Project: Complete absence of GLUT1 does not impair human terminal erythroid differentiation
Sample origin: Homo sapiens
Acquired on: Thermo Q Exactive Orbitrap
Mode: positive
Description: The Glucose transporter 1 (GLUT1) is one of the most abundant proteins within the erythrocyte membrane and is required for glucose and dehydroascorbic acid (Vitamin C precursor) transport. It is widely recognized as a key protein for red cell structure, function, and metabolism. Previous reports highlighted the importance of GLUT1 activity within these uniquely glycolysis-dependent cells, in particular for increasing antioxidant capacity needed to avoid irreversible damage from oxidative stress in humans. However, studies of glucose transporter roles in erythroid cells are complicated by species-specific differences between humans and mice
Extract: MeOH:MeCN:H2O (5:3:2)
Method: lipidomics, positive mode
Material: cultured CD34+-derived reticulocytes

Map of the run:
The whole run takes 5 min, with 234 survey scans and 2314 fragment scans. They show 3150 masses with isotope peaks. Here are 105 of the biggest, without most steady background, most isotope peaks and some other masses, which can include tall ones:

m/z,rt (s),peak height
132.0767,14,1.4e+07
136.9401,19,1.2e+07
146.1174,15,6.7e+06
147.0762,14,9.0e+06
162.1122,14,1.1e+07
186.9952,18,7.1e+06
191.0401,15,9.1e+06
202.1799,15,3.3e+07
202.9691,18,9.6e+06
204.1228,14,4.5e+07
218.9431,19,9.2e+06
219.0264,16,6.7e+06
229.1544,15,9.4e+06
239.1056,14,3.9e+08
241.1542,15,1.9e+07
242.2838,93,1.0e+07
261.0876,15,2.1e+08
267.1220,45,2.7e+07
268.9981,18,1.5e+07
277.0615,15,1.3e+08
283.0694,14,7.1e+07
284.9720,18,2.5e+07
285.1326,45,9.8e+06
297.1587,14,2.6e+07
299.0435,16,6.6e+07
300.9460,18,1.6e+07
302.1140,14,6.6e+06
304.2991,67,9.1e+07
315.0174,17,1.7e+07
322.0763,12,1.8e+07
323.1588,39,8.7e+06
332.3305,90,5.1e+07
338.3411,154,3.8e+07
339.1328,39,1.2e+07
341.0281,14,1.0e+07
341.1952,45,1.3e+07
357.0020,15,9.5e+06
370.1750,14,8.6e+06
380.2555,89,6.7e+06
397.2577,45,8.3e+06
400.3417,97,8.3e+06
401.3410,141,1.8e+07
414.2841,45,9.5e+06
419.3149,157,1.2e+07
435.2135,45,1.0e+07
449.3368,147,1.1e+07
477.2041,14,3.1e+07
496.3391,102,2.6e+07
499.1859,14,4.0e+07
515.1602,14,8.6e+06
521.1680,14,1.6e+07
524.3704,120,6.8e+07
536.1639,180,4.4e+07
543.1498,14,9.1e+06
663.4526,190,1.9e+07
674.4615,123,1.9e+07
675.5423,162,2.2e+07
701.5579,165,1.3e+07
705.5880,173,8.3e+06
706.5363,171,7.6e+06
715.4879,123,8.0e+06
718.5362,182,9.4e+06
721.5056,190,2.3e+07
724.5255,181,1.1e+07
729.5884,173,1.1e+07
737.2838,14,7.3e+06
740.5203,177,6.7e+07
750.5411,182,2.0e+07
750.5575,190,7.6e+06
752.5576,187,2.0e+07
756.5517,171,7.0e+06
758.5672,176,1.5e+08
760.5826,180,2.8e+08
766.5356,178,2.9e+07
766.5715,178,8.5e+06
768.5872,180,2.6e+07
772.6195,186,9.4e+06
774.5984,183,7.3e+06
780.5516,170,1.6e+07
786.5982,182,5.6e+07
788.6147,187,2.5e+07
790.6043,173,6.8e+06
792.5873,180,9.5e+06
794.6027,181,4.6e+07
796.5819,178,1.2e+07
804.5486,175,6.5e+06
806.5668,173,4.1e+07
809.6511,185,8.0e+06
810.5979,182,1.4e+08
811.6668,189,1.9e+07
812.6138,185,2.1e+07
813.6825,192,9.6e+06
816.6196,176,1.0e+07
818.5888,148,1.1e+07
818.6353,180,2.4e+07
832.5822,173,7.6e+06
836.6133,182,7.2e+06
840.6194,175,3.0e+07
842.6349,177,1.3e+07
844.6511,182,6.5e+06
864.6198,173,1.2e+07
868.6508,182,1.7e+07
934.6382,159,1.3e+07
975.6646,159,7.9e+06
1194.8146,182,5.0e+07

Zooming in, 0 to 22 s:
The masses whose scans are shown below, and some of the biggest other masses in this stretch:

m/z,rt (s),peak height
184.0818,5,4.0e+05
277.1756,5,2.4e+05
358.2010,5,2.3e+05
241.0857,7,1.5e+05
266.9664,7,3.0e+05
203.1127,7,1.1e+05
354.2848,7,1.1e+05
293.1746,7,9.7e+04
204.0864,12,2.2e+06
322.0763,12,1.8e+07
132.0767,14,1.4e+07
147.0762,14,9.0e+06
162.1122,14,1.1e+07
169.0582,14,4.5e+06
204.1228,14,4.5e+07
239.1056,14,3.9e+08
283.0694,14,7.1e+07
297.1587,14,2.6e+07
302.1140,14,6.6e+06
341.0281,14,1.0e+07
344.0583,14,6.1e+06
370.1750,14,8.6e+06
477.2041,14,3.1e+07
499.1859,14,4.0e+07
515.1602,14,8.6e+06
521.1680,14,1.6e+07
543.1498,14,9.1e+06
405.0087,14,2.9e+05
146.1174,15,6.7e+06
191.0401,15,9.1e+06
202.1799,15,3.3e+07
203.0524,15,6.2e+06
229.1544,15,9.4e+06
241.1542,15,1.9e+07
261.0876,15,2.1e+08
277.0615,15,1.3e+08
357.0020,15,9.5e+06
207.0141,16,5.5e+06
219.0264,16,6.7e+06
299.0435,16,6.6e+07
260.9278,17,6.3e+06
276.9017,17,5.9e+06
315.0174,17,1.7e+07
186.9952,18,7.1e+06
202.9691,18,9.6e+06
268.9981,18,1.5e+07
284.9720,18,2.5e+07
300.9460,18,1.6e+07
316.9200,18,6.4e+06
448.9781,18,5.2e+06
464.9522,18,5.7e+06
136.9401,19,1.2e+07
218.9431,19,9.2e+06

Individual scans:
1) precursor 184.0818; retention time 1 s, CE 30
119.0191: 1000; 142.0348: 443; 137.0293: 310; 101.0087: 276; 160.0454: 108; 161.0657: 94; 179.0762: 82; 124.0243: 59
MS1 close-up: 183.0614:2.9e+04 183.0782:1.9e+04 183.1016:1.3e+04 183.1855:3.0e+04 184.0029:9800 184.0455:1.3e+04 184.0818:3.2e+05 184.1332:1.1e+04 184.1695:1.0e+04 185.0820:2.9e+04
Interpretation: Probably not a sample metabolite as such: magnesium adduct ion, MgC7H14NO3+. Estimated probability 0.67.

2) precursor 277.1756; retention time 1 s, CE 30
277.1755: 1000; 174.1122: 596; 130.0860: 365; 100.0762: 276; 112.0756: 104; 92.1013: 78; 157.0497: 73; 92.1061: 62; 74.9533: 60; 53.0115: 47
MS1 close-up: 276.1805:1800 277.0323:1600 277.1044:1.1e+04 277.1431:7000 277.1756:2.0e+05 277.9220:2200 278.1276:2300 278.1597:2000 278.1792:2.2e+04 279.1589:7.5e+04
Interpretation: Tentative composition C12H25N2O5+. Estimated probability 0.81.
Peak assignments:
  277.1755: C12H25N2O5+ precursor
  174.1122: C8H16NO3+
  130.0860: C6H12NO2+
  112.0756: C6H10NO+
  100.0762: C5H10NO+

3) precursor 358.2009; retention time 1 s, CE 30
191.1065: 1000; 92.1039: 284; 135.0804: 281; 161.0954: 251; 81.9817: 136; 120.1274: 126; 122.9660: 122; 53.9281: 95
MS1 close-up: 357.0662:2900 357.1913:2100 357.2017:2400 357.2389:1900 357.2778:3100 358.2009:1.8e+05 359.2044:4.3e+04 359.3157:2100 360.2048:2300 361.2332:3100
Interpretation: Likely Bisphenol A diglycidyl ether, CC(C)(c1ccc(OCC2CO2)cc1)c1ccc(OCC2CO2)cc1 or a close isomer (C21H24O4, [M+NH4]+). A better scan would help confirm this. Estimated probability 0.78.
Structure candidates for C21H24O4 [M+NH4]+, most likely first:
  Bisphenol A diglycidyl ether, CC(C)(c1ccc(OCC2CO2)cc1)c1ccc(OCC2CO2)cc1: 0.37
  CC(C)(c1ccc(OC=CCO)cc1)c1ccc(OCC2CO2)cc1 (in silico): 0.03
  something else: 0.60
Peak assignments:
  191.1065: C12H15O2+
  135.0804: C9H11O+

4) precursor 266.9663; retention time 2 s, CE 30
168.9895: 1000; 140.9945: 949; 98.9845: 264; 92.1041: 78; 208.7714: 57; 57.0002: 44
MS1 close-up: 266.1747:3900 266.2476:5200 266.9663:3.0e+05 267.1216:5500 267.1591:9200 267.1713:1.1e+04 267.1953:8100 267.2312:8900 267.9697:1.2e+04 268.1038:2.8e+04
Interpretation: [M+H]+ of C3H8O10P2; best candidate, uncertain: 2,3-Bisphosphoglyceric acid, O=C(O)C(COP(=O)(O)O)OP(=O)(O)O. Estimated probability 0.57.
Structure candidates for C3H8O10P2 [M+H]+, most likely first:
  2,3-Bisphosphoglyceric acid, O=C(O)C(COP(=O)(O)O)OP(=O)(O)O: 0.57
  1,3-Bisphosphoglyceric acid, O=C(OP(=O)(O)O)C(O)COP(=O)(O)O: 0.09
  (1,2-dihydroxy-3-oxo-3-phosphonooxypropyl)phosphonic acid, O=C(OP(=O)(O)O)C(O)C(O)P(=O)(O)O: 0.03
  something else: 0.31
Peak assignments:
  168.9895: C3H6O6P+
  140.9945: C2H6O5P+
  98.9845: H4O4P+

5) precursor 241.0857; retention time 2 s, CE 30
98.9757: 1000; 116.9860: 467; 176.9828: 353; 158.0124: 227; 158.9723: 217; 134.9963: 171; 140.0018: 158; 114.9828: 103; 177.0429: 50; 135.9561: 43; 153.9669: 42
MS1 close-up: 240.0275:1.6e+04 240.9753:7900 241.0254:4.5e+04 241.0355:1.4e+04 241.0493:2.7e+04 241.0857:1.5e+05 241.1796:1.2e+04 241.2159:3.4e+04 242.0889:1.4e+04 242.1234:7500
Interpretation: Probably not a sample metabolite as such: calcium adduct ion, CaC9H17N2O3+. Estimated probability 0.76. The spectrum may be mixed.

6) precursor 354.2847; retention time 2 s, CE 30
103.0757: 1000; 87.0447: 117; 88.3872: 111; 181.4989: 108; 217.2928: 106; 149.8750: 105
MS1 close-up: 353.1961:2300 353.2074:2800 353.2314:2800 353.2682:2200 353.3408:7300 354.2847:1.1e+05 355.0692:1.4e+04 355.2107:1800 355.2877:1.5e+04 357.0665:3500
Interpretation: Tentative composition C17H40NO6+. A better scan would help confirm this. Estimated probability 0.69.
Structure candidates for C17H36O6 [M+NH4]+, most likely first:
  CCCCCCOCCOCCOCCOCCOCCOC: 0.14
  something else: 0.86
Peak assignments:
  103.0757: C5H11O2+
  87.0447: C4H7O2+

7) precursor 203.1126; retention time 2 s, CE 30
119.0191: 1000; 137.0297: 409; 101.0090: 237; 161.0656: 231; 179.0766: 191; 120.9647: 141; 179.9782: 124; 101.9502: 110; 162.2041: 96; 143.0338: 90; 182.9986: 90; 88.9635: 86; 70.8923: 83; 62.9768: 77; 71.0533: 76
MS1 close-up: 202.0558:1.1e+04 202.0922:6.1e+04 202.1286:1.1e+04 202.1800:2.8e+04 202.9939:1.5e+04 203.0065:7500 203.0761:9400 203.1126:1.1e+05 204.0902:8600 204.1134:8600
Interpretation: Probably not a sample metabolite as such: magnesium adduct ion, MgC8H19O4+. Estimated probability 0.80.

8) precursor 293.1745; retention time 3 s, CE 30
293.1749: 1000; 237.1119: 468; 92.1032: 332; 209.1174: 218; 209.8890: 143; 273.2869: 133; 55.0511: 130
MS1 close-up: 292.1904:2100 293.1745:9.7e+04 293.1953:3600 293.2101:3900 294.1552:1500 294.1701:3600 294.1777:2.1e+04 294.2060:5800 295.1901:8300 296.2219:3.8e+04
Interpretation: Tentative composition C17H25O4+. A better scan would help confirm this.

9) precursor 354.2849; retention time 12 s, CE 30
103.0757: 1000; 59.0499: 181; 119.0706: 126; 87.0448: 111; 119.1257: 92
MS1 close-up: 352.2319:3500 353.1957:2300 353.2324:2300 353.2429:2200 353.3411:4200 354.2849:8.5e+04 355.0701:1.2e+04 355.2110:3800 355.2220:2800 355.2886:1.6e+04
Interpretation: C17H40NO6+; most likely C17H36O6 as [M+NH4]+. No structure assigned. Estimated probability 0.93. Class: Organooxygen compounds.
Structure candidates for C17H36O6 [M+NH4]+, most likely first:
  CCCCOCCOCCOCOCCOCCOCCCC: 0.24
  something else: 0.76
Peak assignments:
  119.0706: C5H11O3+
  103.0757: C5H11O2+
  87.0448: C4H7O2+
  59.0499: C3H7O+

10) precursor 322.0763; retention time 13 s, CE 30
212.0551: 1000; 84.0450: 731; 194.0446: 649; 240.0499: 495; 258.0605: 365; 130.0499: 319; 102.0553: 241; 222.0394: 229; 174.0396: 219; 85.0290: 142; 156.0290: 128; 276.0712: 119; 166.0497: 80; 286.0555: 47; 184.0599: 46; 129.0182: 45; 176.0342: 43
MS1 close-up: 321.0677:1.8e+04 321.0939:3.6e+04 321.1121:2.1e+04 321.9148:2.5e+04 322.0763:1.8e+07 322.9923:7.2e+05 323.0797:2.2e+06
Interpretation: C11H16NO10+; most likely C11H15NO10 as [M+H]+. No structure assigned. Estimated probability 1.00.
Peak assignments:
  286.0555: C11H12NO8+
  276.0712: C10H14NO8+
  258.0605: C10H12NO7+
  240.0499: C10H10NO6+
  222.0394: C10H8NO5+
  212.0551: C9H10NO5+
  194.0446: C9H8NO4+
  176.0342: C9H6NO3+
  174.0396: C6H8NO5+
  166.0497: C8H8NO3+
  156.0290: C6H6NO4+
  130.0499: C5H8NO3+
  129.0182: C5H5O4+
  102.0553: C4H8NO2+
  85.0290: C4H5O2+
  84.0450: C4H6NO+

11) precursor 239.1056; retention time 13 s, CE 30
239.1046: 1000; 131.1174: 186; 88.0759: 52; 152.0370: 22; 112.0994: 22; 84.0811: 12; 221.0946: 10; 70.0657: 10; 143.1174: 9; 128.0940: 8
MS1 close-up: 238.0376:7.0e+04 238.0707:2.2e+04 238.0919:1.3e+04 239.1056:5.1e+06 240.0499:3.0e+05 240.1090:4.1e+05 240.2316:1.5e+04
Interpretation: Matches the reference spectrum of 4-(2-Hydroxyethyl)-1-piperazineethanesulfonic acid. Formula C8H18N2O4S, ion [M+H]+, structure O=S(=O)([O-])CCN1CC[NH+](CCO)CC1.
Peak assignments:
  239.1046: C8H19N2O4S+ precursor
  143.1174: C7H15N2O+
  131.1174: C6H15N2O+
  88.0759: C4H10NO+
  84.0811: C5H10N+
  70.0657: C4H8N+

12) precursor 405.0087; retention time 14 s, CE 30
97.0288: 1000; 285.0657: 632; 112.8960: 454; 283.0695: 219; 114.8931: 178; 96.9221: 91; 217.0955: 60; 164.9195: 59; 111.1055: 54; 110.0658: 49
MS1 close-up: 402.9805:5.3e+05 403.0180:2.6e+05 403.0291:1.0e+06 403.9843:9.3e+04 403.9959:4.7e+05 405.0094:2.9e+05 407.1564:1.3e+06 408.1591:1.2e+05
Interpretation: Likely Uridine 5'-diphosphate, O=c1ccn(C2OC(COP(=O)(O)OP(=O)(O)O)C(O)C2O)c(=O)[nH]1 (C9H14N2O12P2, [M+H]+). Much of the strong signal is not assigned to this ion.

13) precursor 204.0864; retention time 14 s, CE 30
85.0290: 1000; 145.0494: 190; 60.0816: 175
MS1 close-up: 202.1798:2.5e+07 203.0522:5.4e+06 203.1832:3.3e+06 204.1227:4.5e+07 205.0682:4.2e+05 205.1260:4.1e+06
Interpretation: Ion formula C8H14NO5+; adduct and structure open. Estimated probability 0.92.
Peak assignments:
  145.0494: C6H9O4+
  85.0290: C4H5O2+
  60.0816: C3H10N+

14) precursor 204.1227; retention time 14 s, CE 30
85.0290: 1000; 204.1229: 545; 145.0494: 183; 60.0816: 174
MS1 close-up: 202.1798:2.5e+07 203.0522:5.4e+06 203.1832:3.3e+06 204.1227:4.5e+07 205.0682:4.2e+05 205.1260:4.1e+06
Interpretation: Ion formula C9H18NO4+; adduct and structure open. Estimated probability 1.00.
Peak assignments:
  204.1229: C9H18NO4+ precursor
  145.0494: C6H9O4+
  85.0290: C4H5O2+
  60.0816: C3H10N+

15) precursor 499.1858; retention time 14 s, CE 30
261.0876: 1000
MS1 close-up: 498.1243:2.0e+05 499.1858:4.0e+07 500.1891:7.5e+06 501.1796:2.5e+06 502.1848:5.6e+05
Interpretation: Elutes with scan 11, and the two masses fit one molecule, C8H18N2O4S, as [M+H]+ there and [2M+Na]+ here. The ion is then C16H36N4NaO8S2+.

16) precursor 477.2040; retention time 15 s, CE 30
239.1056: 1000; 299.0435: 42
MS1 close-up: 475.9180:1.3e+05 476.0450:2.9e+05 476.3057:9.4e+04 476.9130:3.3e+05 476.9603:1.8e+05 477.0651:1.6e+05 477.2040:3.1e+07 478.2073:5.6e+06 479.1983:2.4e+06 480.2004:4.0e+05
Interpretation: Appears at about the same time as scan 11, and the two masses fit one molecule, C8H18N2O4S, as [M+H]+ there and [2M+H]+ here. That would make the ion C16H37N4O8S2+.

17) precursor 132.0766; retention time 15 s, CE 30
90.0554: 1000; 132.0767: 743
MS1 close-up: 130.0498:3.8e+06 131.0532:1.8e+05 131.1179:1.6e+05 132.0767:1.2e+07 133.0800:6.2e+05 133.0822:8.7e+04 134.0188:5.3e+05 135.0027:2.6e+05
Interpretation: Ion formula C4H10N3O2+; adduct and structure open. Estimated probability 1.00.
Peak assignments:
  132.0767: C4H10N3O2+ precursor
  90.0554: C3H8NO2+

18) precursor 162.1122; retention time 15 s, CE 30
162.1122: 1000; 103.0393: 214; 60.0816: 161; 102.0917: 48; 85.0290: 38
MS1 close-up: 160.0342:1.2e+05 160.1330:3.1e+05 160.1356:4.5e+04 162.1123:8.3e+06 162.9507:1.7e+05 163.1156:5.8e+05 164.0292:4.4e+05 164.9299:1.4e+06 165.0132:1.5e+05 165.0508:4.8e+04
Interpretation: Ion formula C7H16NO3+; adduct and structure open. Estimated probability 1.00.
Peak assignments:
  162.1122: C7H16NO3+ precursor
  103.0393: C4H7O3+
  102.0917: C5H12NO+
  85.0290: C4H5O2+
  60.0816: C3H10N+

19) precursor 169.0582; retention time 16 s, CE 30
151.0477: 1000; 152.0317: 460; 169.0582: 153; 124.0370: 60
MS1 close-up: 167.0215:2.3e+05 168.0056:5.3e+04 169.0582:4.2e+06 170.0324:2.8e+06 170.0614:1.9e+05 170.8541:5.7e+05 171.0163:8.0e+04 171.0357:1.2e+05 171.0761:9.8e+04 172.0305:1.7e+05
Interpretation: C5H10N2O3, seen as [M+Na]+; assigned to Glutamine, NC(=O)CCC(N)C(=O)O. Estimated probability 0.94.
Structure candidates for C5H10N2O3 [M+Na]+, most likely first:
  Glutamine, NC(=O)CCC(N)C(=O)O: 0.94
  something else: 0.06
Peak assignments:
  169.0582: C5H10N2NaO3+ precursor
  152.0317: C5H7NNaO3+
  151.0477: C5H8N2NaO2+
  124.0370: C4H7NNaO2+

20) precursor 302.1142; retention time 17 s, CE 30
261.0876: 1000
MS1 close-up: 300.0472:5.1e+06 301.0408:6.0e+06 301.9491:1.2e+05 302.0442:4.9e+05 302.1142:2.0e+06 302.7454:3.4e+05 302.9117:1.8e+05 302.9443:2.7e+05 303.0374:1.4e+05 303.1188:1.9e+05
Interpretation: Ion formula C10H21N3NaO4S+; adduct and structure open. Another ion of the same compound would help confirm this. Estimated probability 0.90.
Peak assignments:
  261.0876: C8H18N2NaO4S+

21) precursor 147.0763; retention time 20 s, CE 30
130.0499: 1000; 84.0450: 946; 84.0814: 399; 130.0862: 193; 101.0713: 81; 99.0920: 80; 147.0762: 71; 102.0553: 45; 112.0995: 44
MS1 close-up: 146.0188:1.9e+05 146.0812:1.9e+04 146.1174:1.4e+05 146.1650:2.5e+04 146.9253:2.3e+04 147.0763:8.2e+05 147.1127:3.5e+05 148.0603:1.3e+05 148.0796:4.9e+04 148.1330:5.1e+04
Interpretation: Appears at about the same time as scan 19, and the two masses fit one molecule, C5H10N2O3, as [M+Na]+ there and [M+H]+ here. [M+H]+, C5H10N2O3, N=C(O)CCC(N)C(=O)O, Glutamine [level 2].
Peak assignments:
  147.0762: C5H11N2O3+ precursor
  130.0499: C5H8NO3+
  102.0553: C4H8NO2+
  101.0713: C4H9N2O+
  84.0450: C4H6NO+

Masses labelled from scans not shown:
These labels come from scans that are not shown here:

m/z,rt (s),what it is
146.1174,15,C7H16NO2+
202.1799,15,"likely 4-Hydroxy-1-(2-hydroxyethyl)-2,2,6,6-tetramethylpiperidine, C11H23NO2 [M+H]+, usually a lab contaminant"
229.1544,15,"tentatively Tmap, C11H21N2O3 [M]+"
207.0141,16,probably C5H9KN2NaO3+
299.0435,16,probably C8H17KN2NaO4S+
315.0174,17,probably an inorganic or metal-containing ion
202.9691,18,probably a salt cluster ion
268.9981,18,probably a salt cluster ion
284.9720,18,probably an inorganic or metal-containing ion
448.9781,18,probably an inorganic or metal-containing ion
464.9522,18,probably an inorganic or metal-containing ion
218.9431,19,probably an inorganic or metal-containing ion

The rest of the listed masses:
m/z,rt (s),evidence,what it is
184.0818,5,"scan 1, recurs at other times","probably a magnesium adduct ion (perhaps background, or a peak's tail)"
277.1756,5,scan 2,tentatively C12H25N2O5+
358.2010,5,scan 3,"likely Bisphenol A diglycidyl ether or an isomer, C21H24O4 [M+NH4]+, usually a lab contaminant"
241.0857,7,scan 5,probably a calcium adduct ion
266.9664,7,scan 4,"tentatively 2,3-Bisphosphoglyceric acid, C3H8O10P2 [M+H]+"
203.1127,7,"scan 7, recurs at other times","probably a magnesium adduct ion (perhaps background, or a peak's tail)"
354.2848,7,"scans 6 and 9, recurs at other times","probably C17H36O6 [M+NH4]+ (perhaps background, or a peak's tail)"
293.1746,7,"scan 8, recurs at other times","tentatively C17H25O4+ (perhaps background, or a peak's tail)"
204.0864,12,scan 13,C8H14NO5+
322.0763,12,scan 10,probably C11H15NO10 [M+H]+
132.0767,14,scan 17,C4H10N3O2+
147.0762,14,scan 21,"putatively Glutamine, C5H10N2O3 [M+H]+"
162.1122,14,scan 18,C7H16NO3+
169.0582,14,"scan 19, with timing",probably [M+Na]+ of the molecule that gives 147.0762 (putatively Glutamine)
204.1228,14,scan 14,C9H18NO4+
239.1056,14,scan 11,"putatively 4-(2-Hydroxyethyl)-1-piperazineethanesulfonic acid, C8H18N2O4S [M+H]+, usually a lab contaminant"
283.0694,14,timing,"probably [M+2Na-H]+ of the molecule that gives 239.1056 (C8H18N2O4S), usually a lab contaminant"
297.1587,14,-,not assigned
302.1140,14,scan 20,probably C10H21N3NaO4S+
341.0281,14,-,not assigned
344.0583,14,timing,probably [M+Na]+ of the molecule that gives 322.0763 (C11H15NO10)
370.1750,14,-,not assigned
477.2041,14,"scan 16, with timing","probably [2M+H]+ of the molecule that gives 239.1056 (C8H18N2O4S), usually a lab contaminant"
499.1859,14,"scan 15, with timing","probably [2M+Na]+ of the molecule that gives 239.1056 (C8H18N2O4S), usually a lab contaminant"
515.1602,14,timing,"probably [2M+K]+ of the molecule that gives 239.1056 (C8H18N2O4S), usually a lab contaminant"
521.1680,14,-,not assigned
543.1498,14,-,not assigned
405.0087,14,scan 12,"likely Uridine 5'-diphosphate, C9H14N2O12P2 [M+H]+ (the spectrum may be mixed)"
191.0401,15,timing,probably [M+2Na-H]+ of the molecule that gives 147.0762 (putatively Glutamine)
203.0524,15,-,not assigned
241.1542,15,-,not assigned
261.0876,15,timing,"probably [M+Na]+ of the molecule that gives 239.1056 (C8H18N2O4S), usually a lab contaminant"
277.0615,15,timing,"probably [M+K]+ of the molecule that gives 239.1056 (C8H18N2O4S), usually a lab contaminant"
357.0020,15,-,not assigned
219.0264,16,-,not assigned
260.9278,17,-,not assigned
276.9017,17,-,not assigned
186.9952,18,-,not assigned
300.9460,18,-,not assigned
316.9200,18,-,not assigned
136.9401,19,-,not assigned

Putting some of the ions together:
- At 12 s, 2 masses probably come from one molecule, C11H15NO10: 322.0763 [M+H]+ and 344.0583 [M+Na]+.
- At 14 s, 7 masses probably come from one molecule, putatively 4-(2-Hydroxyethyl)-1-piperazineethanesulfonic acid (C8H18N2O4S), usually a lab contaminant: 239.1056 [M+H]+, 261.0876 [M+Na]+, 277.0615 [M+K]+, 283.0694 [M+2Na-H]+, 477.2041 [2M+H]+, 499.1859 [2M+Na]+ and 515.1602 [2M+K]+.
- At 14 s, 3 masses probably come from one molecule, putatively Glutamine (C5H10N2O3): 147.0762 [M+H]+, 169.0582 [M+Na]+ and 191.0401 [M+2Na-H]+.